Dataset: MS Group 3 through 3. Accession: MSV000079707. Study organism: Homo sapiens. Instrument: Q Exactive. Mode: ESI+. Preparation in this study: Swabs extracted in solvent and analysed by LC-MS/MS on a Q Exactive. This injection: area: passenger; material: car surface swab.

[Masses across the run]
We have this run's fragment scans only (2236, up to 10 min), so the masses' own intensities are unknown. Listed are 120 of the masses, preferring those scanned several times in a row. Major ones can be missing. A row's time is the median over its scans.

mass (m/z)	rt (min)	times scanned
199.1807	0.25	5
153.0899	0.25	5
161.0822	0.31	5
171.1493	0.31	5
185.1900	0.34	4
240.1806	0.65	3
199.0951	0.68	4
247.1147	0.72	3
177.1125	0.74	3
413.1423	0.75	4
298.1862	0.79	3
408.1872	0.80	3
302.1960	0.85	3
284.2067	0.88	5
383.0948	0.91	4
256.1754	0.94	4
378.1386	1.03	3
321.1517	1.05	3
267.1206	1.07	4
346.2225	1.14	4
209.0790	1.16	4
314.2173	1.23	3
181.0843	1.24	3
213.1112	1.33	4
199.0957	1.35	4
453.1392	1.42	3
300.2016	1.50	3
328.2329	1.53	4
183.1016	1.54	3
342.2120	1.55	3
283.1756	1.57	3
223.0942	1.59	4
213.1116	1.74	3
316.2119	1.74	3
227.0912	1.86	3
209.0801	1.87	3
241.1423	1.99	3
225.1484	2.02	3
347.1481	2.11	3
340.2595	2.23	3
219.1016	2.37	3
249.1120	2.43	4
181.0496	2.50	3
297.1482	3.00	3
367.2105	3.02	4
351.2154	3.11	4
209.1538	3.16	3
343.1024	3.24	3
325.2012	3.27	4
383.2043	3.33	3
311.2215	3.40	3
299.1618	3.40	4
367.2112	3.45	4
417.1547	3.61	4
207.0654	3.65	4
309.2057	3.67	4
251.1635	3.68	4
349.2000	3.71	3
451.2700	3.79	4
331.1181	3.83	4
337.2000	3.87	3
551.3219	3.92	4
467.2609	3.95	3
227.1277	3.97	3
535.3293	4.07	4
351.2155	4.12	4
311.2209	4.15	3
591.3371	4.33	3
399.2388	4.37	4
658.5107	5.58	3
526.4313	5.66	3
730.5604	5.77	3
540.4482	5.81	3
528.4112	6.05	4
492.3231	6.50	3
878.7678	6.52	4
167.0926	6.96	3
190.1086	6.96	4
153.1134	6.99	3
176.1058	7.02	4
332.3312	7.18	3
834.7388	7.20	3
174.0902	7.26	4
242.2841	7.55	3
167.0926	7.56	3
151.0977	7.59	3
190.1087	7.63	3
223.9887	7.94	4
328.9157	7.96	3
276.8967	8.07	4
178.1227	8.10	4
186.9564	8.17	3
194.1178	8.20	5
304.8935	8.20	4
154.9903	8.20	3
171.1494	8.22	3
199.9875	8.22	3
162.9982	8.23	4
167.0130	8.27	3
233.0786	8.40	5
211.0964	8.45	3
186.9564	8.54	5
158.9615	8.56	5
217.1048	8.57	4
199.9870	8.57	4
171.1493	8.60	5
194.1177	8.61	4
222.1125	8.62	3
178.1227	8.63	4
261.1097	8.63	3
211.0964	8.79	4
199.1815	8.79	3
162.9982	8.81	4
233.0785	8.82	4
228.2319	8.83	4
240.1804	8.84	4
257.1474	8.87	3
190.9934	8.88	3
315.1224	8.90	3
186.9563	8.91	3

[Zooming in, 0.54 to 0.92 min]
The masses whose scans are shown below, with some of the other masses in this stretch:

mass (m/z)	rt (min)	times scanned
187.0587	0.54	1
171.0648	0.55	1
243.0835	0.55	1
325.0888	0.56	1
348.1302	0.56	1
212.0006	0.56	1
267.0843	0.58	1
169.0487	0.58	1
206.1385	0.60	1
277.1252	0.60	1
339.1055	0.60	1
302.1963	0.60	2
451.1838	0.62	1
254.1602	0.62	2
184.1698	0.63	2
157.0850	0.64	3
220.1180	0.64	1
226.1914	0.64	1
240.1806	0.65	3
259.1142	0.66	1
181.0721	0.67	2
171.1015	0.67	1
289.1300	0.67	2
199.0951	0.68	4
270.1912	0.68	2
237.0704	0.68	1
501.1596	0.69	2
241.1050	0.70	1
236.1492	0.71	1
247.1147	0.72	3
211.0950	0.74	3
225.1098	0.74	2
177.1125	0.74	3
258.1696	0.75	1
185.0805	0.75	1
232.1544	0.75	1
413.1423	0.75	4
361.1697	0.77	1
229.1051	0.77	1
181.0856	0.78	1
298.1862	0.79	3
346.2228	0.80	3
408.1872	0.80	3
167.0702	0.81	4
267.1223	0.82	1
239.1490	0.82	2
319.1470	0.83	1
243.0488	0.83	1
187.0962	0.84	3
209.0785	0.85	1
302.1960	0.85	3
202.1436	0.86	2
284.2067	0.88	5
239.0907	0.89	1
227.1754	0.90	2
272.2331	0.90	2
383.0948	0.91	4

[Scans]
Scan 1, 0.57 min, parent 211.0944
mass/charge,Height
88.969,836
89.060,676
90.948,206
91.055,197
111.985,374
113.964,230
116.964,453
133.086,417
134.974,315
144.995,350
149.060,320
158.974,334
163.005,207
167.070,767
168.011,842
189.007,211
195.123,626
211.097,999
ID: Low-mass fragments fit 89.060 C4H9O2+.

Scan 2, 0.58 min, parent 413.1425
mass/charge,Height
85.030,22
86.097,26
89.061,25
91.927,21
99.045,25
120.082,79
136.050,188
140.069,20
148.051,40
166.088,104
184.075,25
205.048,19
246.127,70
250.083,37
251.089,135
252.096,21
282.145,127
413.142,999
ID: Unassigned.

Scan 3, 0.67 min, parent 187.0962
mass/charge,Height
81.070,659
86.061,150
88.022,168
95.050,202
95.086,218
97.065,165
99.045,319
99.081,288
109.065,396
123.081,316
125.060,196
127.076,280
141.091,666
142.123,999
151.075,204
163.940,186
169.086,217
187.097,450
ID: Mass differences fit H2O to 169.086, CH2O2 to 141.091, C2H4O2 to 127.076, CH2O2 + H2O to 123.081. Low-mass fragments fit 141.091 C8H13O2+, 127.076 C7H11O2+, 125.060 C7H9O2+, 123.081 C8H11O+, 109.065 C7H9O+, 99.081 C6H11O+, 99.045 C5H7O2+, 97.065 C6H9O+, 95.086 C7H11+, 95.050 C6H7O+, 81.070 C6H9+.

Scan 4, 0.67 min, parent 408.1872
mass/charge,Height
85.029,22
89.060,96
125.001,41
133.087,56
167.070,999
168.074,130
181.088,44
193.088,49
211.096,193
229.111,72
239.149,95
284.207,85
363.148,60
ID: [M+NH4]+ of C17H26O10; a weak lead is COc1cc(CC(O)CO)cc(OC)c1OC1OC(CO)C(O)C(O)C1O or something close to it.
Assigned peaks: 89.060 C4H9O2+; 167.070 C9H11O3+; 211.096 C11H15O4+; 239.149 C10H23O6+

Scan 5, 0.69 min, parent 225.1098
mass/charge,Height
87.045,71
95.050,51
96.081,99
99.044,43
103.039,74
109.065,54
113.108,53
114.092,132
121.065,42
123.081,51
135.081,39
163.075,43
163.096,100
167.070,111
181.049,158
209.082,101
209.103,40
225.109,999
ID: Ion C10H18NaO4+, likely [M+Na]+ of C10H18O4; structure open.

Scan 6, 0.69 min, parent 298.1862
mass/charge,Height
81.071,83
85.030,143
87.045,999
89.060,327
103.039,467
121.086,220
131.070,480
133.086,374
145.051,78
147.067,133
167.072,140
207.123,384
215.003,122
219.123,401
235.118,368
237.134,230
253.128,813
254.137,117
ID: Ion C12H28NO7+, likely [M+NH4]+ of C12H24O7; structure open.
Assigned peaks: 81.071 C6H9+; 87.045 C4H7O2+; 89.060 C4H9O2+; 103.039 C4H7O3+; 121.086 C5H13O3+; 131.070 C6H11O3+; 145.051 C6H9O4+; 207.123 C9H19O5+; 219.123 C10H19O5+; 235.118 C10H19O6+; 237.134 C10H21O6+; 253.128 C10H21O7+

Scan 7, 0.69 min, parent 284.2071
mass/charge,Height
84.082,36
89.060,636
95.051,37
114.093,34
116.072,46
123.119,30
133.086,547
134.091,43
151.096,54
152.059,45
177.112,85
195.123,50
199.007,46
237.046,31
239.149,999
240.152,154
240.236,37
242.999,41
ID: Best ion formula, uncertain: C12H30NO6+. The call may need more than this one scan.
Assigned peaks: 89.060 C4H9O2+; 151.096 C6H15O4+; 195.123 C8H19O5+; 239.149 C10H23O6+

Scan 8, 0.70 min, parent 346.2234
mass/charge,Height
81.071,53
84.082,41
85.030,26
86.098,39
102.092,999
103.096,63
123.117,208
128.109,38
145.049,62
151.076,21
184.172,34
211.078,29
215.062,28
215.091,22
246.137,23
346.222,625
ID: Low-mass fragments fit 123.117 C9H15+, 102.092 C5H12NO+, 81.071 C6H9+. Formula candidates: C17H32NO6+ 0.22.

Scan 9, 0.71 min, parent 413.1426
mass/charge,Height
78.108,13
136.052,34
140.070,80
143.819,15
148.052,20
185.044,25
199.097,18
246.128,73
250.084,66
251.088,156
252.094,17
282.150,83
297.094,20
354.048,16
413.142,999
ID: Comes out with scan 4, and the two masses fit one molecule, C17H26O10, as [M+NH4]+ there and [M+Na]+ here. That would make the ion C17H26NaO10+.

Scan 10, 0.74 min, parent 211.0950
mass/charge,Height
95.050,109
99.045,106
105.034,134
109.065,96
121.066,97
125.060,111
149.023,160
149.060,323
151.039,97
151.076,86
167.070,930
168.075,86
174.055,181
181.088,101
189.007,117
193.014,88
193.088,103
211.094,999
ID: Best ion formula, uncertain: C9H16NaO4+. The call may need more than this one scan.

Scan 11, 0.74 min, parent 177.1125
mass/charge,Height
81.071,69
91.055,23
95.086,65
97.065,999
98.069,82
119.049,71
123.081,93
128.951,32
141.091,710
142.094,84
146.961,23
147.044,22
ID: Ion C8H17O4+, likely [M+H]+ of C8H16O4; structure open.
Possible structures for C8H16O4 [M+H]+ (probability): CC(O)C1(O)CCC(O)OC1C (in silico) (0.18); 2,3-Dihydropyrenophorolic acid, CC(O)CCC(O)CCC(=O)O (0.04); none of these (0.78)
Assigned peaks: 81.071 C6H9+; 95.086 C7H11+; 97.065 C6H9O+; 123.081 C8H11O+; 141.091 C8H13O2+

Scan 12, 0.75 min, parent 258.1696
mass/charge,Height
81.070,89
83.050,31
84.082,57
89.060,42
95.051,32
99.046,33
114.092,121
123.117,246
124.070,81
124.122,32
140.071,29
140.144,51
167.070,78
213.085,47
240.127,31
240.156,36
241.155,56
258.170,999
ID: Composition C13H24NO4+; not identified further.
Assigned peaks: 81.070 C6H9+; 84.082 C5H10N+; 89.060 C4H9O2+; 114.092 C6H12NO+; 123.117 C9H15+; 140.071 C7H10NO2+; 140.144 C9H18N+; 258.170 C13H24NO4+ (precursor)

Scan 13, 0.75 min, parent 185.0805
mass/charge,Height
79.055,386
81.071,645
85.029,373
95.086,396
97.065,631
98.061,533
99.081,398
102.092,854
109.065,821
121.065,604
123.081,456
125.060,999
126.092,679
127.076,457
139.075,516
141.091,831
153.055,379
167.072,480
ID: Composition C9H13O4+; not identified further.
Assigned peaks: 79.055 C6H7+; 81.071 C6H9+; 85.029 C4H5O2+; 95.086 C7H11+; 97.065 C6H9O+; 99.081 C6H11O+; 109.065 C7H9O+; 121.065 C8H9O+; 123.081 C8H11O+; 125.060 C7H9O2+; 127.076 C7H11O2+; 139.075 C8H11O2+; 141.091 C8H13O2+; 153.055 C8H9O3+

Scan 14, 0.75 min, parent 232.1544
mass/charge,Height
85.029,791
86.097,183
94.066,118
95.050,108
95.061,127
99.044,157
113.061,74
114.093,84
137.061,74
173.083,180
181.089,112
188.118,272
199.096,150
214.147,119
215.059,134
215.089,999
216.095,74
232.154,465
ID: Best ion formula, uncertain: C11H22NO4+.

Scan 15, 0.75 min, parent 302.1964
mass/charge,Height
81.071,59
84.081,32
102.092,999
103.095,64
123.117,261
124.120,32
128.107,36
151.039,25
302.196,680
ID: [M+H]+ of C15H27NO5; best candidate, uncertain: CC1(C)CC(OC(=O)CCC(=O)O)CC(C)(C)N1CCO.
Possible structures for C15H27NO5 [M+H]+ (probability): CC1(C)CC(OC(=O)CCC(=O)O)CC(C)(C)N1CCO (0.66); CC1(C)CC(O)CC(C)(C)N1CCOC(=O)CCC(=O)O (0.05); CCON1C(C)(C)CC(OC(=O)CCC(=O)O)CC1(C)C (0.04); CC(O)N1C(C)(C)CC(OC(=O)CCC(=O)O)CC1(C)C (0.03); none of these (0.22)
Assigned peaks: 81.071 C6H9+; 102.092 C5H12NO+; 123.117 C9H15+; 302.196 C15H28NO5+ (precursor)

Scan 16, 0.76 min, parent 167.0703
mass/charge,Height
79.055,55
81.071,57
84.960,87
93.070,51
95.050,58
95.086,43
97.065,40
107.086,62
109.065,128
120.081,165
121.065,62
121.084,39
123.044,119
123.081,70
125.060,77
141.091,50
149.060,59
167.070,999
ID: Mass differences fit H2O to 149.060, C2H2O to 125.060, CO2 to 123.081, CH2O2 to 121.065. Low-mass fragments fit 125.060 C7H9O2+, 123.081 C8H11O+, 123.044 C7H7O2+, 121.065 C8H9O+, 109.065 C7H9O+, 107.086 C8H11+, 97.065 C6H9O+, 95.086 C7H11+, 95.050 C6H7O+, 93.070 C7H9+, 81.071 C6H9+, 79.055 C6H7+.

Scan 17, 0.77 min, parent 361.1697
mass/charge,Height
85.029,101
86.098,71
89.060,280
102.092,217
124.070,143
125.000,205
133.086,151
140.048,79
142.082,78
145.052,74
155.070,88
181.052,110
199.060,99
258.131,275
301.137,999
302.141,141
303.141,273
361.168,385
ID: Low-mass fragments fit 102.092 C5H12NO+, 89.060 C4H9O2+, 85.029 C4H5O2+.

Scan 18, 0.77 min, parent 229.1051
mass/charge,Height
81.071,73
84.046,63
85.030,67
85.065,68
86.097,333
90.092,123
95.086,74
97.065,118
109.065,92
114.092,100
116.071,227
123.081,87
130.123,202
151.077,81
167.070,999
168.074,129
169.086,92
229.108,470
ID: Low-mass fragments fit 90.092 C4H12NO+, 86.097 C5H12N+, 85.065 C5H9O+.

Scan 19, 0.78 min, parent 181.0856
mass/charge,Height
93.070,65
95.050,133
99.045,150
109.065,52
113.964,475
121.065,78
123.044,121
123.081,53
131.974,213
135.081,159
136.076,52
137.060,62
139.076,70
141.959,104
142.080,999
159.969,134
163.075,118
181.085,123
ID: Best ion formula, uncertain: C10H13O3+. Much of the strong signal is not assigned to this ion.

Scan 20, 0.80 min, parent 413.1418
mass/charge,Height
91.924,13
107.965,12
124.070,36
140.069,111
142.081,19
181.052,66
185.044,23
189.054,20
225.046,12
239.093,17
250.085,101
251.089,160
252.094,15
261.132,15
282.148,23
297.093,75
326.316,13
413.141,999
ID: Comes out with scan 4, and together they fit one molecule, C17H26O10, as [M+NH4]+ there and [M+Na]+ here. So this ion is probably C17H26NaO10+.

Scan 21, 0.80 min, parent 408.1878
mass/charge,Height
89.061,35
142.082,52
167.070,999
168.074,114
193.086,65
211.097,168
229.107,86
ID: [M+NH4]+ of C17H26O10; a weak lead is COc1cc(CC(O)CO)cc(OC)c1OC1OC(CO)C(O)C(O)C1O or something close to it.
Assigned peaks: 167.070 C9H11O3+; 193.086 C11H13O3+; 211.097 C11H15O4+; 229.107 C11H17O5+

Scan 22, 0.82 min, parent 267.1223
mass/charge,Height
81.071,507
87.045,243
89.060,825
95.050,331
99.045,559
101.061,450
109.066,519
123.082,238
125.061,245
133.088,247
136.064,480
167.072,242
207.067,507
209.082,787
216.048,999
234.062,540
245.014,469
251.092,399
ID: Low-mass fragments fit 95.050 C6H7O+, 89.060 C4H9O2+.

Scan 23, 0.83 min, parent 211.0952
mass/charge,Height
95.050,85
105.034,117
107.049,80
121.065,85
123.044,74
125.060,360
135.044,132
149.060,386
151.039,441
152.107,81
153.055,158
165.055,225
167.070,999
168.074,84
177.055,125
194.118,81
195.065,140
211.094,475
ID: Best ion formula, uncertain: C11H15O4+. A better scan would help confirm this.
Assigned peaks: 95.050 C6H7O+; 105.034 C7H5O+; 107.049 C7H7O+; 121.065 C8H9O+; 123.044 C7H7O2+; 125.060 C7H9O2+; 135.044 C8H7O2+; 149.060 C9H9O2+; 151.039 C8H7O3+; 153.055 C8H9O3+; 165.055 C9H9O3+; 167.070 C9H11O3+; 177.055 C10H9O3+; 195.065 C10H11O4+

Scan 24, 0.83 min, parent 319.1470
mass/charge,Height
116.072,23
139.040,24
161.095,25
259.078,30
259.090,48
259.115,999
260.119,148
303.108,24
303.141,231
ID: Formula candidates: C17H23N2O2S+ 0.09.

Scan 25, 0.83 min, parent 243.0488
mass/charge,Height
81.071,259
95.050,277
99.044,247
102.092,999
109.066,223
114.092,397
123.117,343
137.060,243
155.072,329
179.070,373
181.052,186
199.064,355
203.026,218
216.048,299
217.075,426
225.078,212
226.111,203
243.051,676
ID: Low-mass fragments fit 99.044 C5H7O2+, 95.050 C6H7O+.

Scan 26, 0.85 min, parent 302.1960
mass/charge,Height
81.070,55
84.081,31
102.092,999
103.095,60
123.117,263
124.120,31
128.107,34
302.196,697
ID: [M+H]+ of C15H27NO5; best candidate, uncertain: CC1(C)CC(OC(=O)CCC(=O)O)CC(C)(C)N1CCO.
Possible structures for C15H27NO5 [M+H]+ (probability): CC1(C)CC(OC(=O)CCC(=O)O)CC(C)(C)N1CCO (0.66); CC1(C)CC(O)CC(C)(C)N1CCOC(=O)CCC(=O)O (0.05); CCON1C(C)(C)CC(OC(=O)CCC(=O)O)CC1(C)C (0.04); CC(O)N1C(C)(C)CC(OC(=O)CCC(=O)O)CC1(C)C (0.03); none of these (0.22)
Assigned peaks: 81.070 C6H9+; 102.092 C5H12NO+; 123.117 C9H15+; 302.196 C15H28NO5+ (precursor)

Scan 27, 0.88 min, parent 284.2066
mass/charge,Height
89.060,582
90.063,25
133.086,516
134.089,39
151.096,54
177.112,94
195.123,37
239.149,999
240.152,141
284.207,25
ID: [M+NH4]+ of C12H26O6; best candidate, uncertain: 3,6,9,12,15-Pentaoxaheptadecan-1-ol, CCOCCOCCOCCOCCOCCO. Likely class: Organooxygen compounds.
Possible structures for C12H26O6 [M+NH4]+ (probability): 3,6,9,12,15-Pentaoxaheptadecan-1-ol, CCOCCOCCOCCOCCOCCO (0.55); none of these (0.45)
Assigned peaks: 89.060 C4H9O2+; 151.096 C6H15O4+; 239.149 C10H23O6+; 284.207 C12H30NO6+ (precursor)

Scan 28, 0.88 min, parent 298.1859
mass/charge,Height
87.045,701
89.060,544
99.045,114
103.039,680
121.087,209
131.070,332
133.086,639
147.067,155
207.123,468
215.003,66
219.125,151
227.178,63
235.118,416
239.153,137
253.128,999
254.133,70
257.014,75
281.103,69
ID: Best ion formula, uncertain: C12H28NO7+.
Assigned peaks: 87.045 C4H7O2+; 89.060 C4H9O2+; 99.045 C5H7O2+; 103.039 C4H7O3+; 131.070 C6H11O3+; 207.123 C9H19O5+; 235.118 C10H19O6+; 253.128 C10H21O7+

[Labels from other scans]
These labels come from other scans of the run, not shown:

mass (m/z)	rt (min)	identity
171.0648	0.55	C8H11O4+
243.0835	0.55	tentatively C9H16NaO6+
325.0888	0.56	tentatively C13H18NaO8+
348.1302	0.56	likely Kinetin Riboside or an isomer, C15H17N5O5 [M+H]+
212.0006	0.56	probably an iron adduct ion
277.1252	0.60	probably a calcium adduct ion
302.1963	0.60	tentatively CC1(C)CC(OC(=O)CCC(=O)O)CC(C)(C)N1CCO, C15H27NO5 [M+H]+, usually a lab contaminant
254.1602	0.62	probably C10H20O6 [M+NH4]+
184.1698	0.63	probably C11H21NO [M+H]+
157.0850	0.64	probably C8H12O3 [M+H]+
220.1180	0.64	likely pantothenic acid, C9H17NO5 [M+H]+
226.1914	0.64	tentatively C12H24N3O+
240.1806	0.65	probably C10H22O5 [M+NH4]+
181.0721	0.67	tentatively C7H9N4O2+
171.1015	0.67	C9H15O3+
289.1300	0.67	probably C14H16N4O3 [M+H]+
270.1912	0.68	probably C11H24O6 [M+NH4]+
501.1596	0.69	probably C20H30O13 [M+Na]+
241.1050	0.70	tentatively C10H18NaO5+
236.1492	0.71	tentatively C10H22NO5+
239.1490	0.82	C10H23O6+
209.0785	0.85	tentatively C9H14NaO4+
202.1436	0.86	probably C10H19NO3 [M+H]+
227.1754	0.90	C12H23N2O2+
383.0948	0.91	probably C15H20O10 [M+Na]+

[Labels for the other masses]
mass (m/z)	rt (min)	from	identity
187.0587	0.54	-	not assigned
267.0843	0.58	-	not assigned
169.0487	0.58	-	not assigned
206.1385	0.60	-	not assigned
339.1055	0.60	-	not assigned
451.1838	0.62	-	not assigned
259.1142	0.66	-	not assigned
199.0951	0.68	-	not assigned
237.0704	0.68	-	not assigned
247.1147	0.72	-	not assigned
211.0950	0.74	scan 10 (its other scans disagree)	tentatively C9H16NaO4+
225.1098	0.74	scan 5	probably C10H18O4 [M+Na]+
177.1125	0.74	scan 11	probably C8H16O4 [M+H]+
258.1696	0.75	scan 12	C13H24NO4+
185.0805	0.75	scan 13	C9H13O4+
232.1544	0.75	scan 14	tentatively C11H22NO4+
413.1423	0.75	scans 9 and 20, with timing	probably [M+Na]+ of the molecule that gives 408.1872 (tentatively COc1cc(CC(O)CO)cc(OC)c1OC1OC(CO)C(O)C(O)C1O or an isomer)
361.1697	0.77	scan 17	not assigned
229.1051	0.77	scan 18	not assigned
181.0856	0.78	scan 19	tentatively C10H13O3+ (the spectrum may be mixed)
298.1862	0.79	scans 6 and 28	probably C12H24O7 [M+NH4]+
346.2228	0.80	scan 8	not assigned
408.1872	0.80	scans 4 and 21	tentatively COc1cc(CC(O)CO)cc(OC)c1OC1OC(CO)C(O)C(O)C1O or an isomer, C17H26O10 [M+NH4]+
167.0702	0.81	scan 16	not assigned
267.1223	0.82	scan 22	not assigned
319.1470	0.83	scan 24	not assigned
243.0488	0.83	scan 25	not assigned
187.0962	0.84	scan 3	not assigned
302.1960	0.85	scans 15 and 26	tentatively CC1(C)CC(OC(=O)CCC(=O)O)CC(C)(C)N1CCO, C15H27NO5 [M+H]+, usually a lab contaminant
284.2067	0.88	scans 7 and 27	tentatively 3,6,9,12,15-Pentaoxaheptadecan-1-ol, C12H26O6 [M+NH4]+, usually a lab contaminant
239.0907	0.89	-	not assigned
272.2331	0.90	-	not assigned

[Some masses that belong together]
- At 0.80 min, 2 masses probably come from one molecule, tentatively COc1cc(CC(O)CO)cc(OC)c1OC1OC(CO)C(O)C(O)C1O or an isomer (C17H26O10): 408.1872 [M+NH4]+ and 413.1423 [M+Na]+.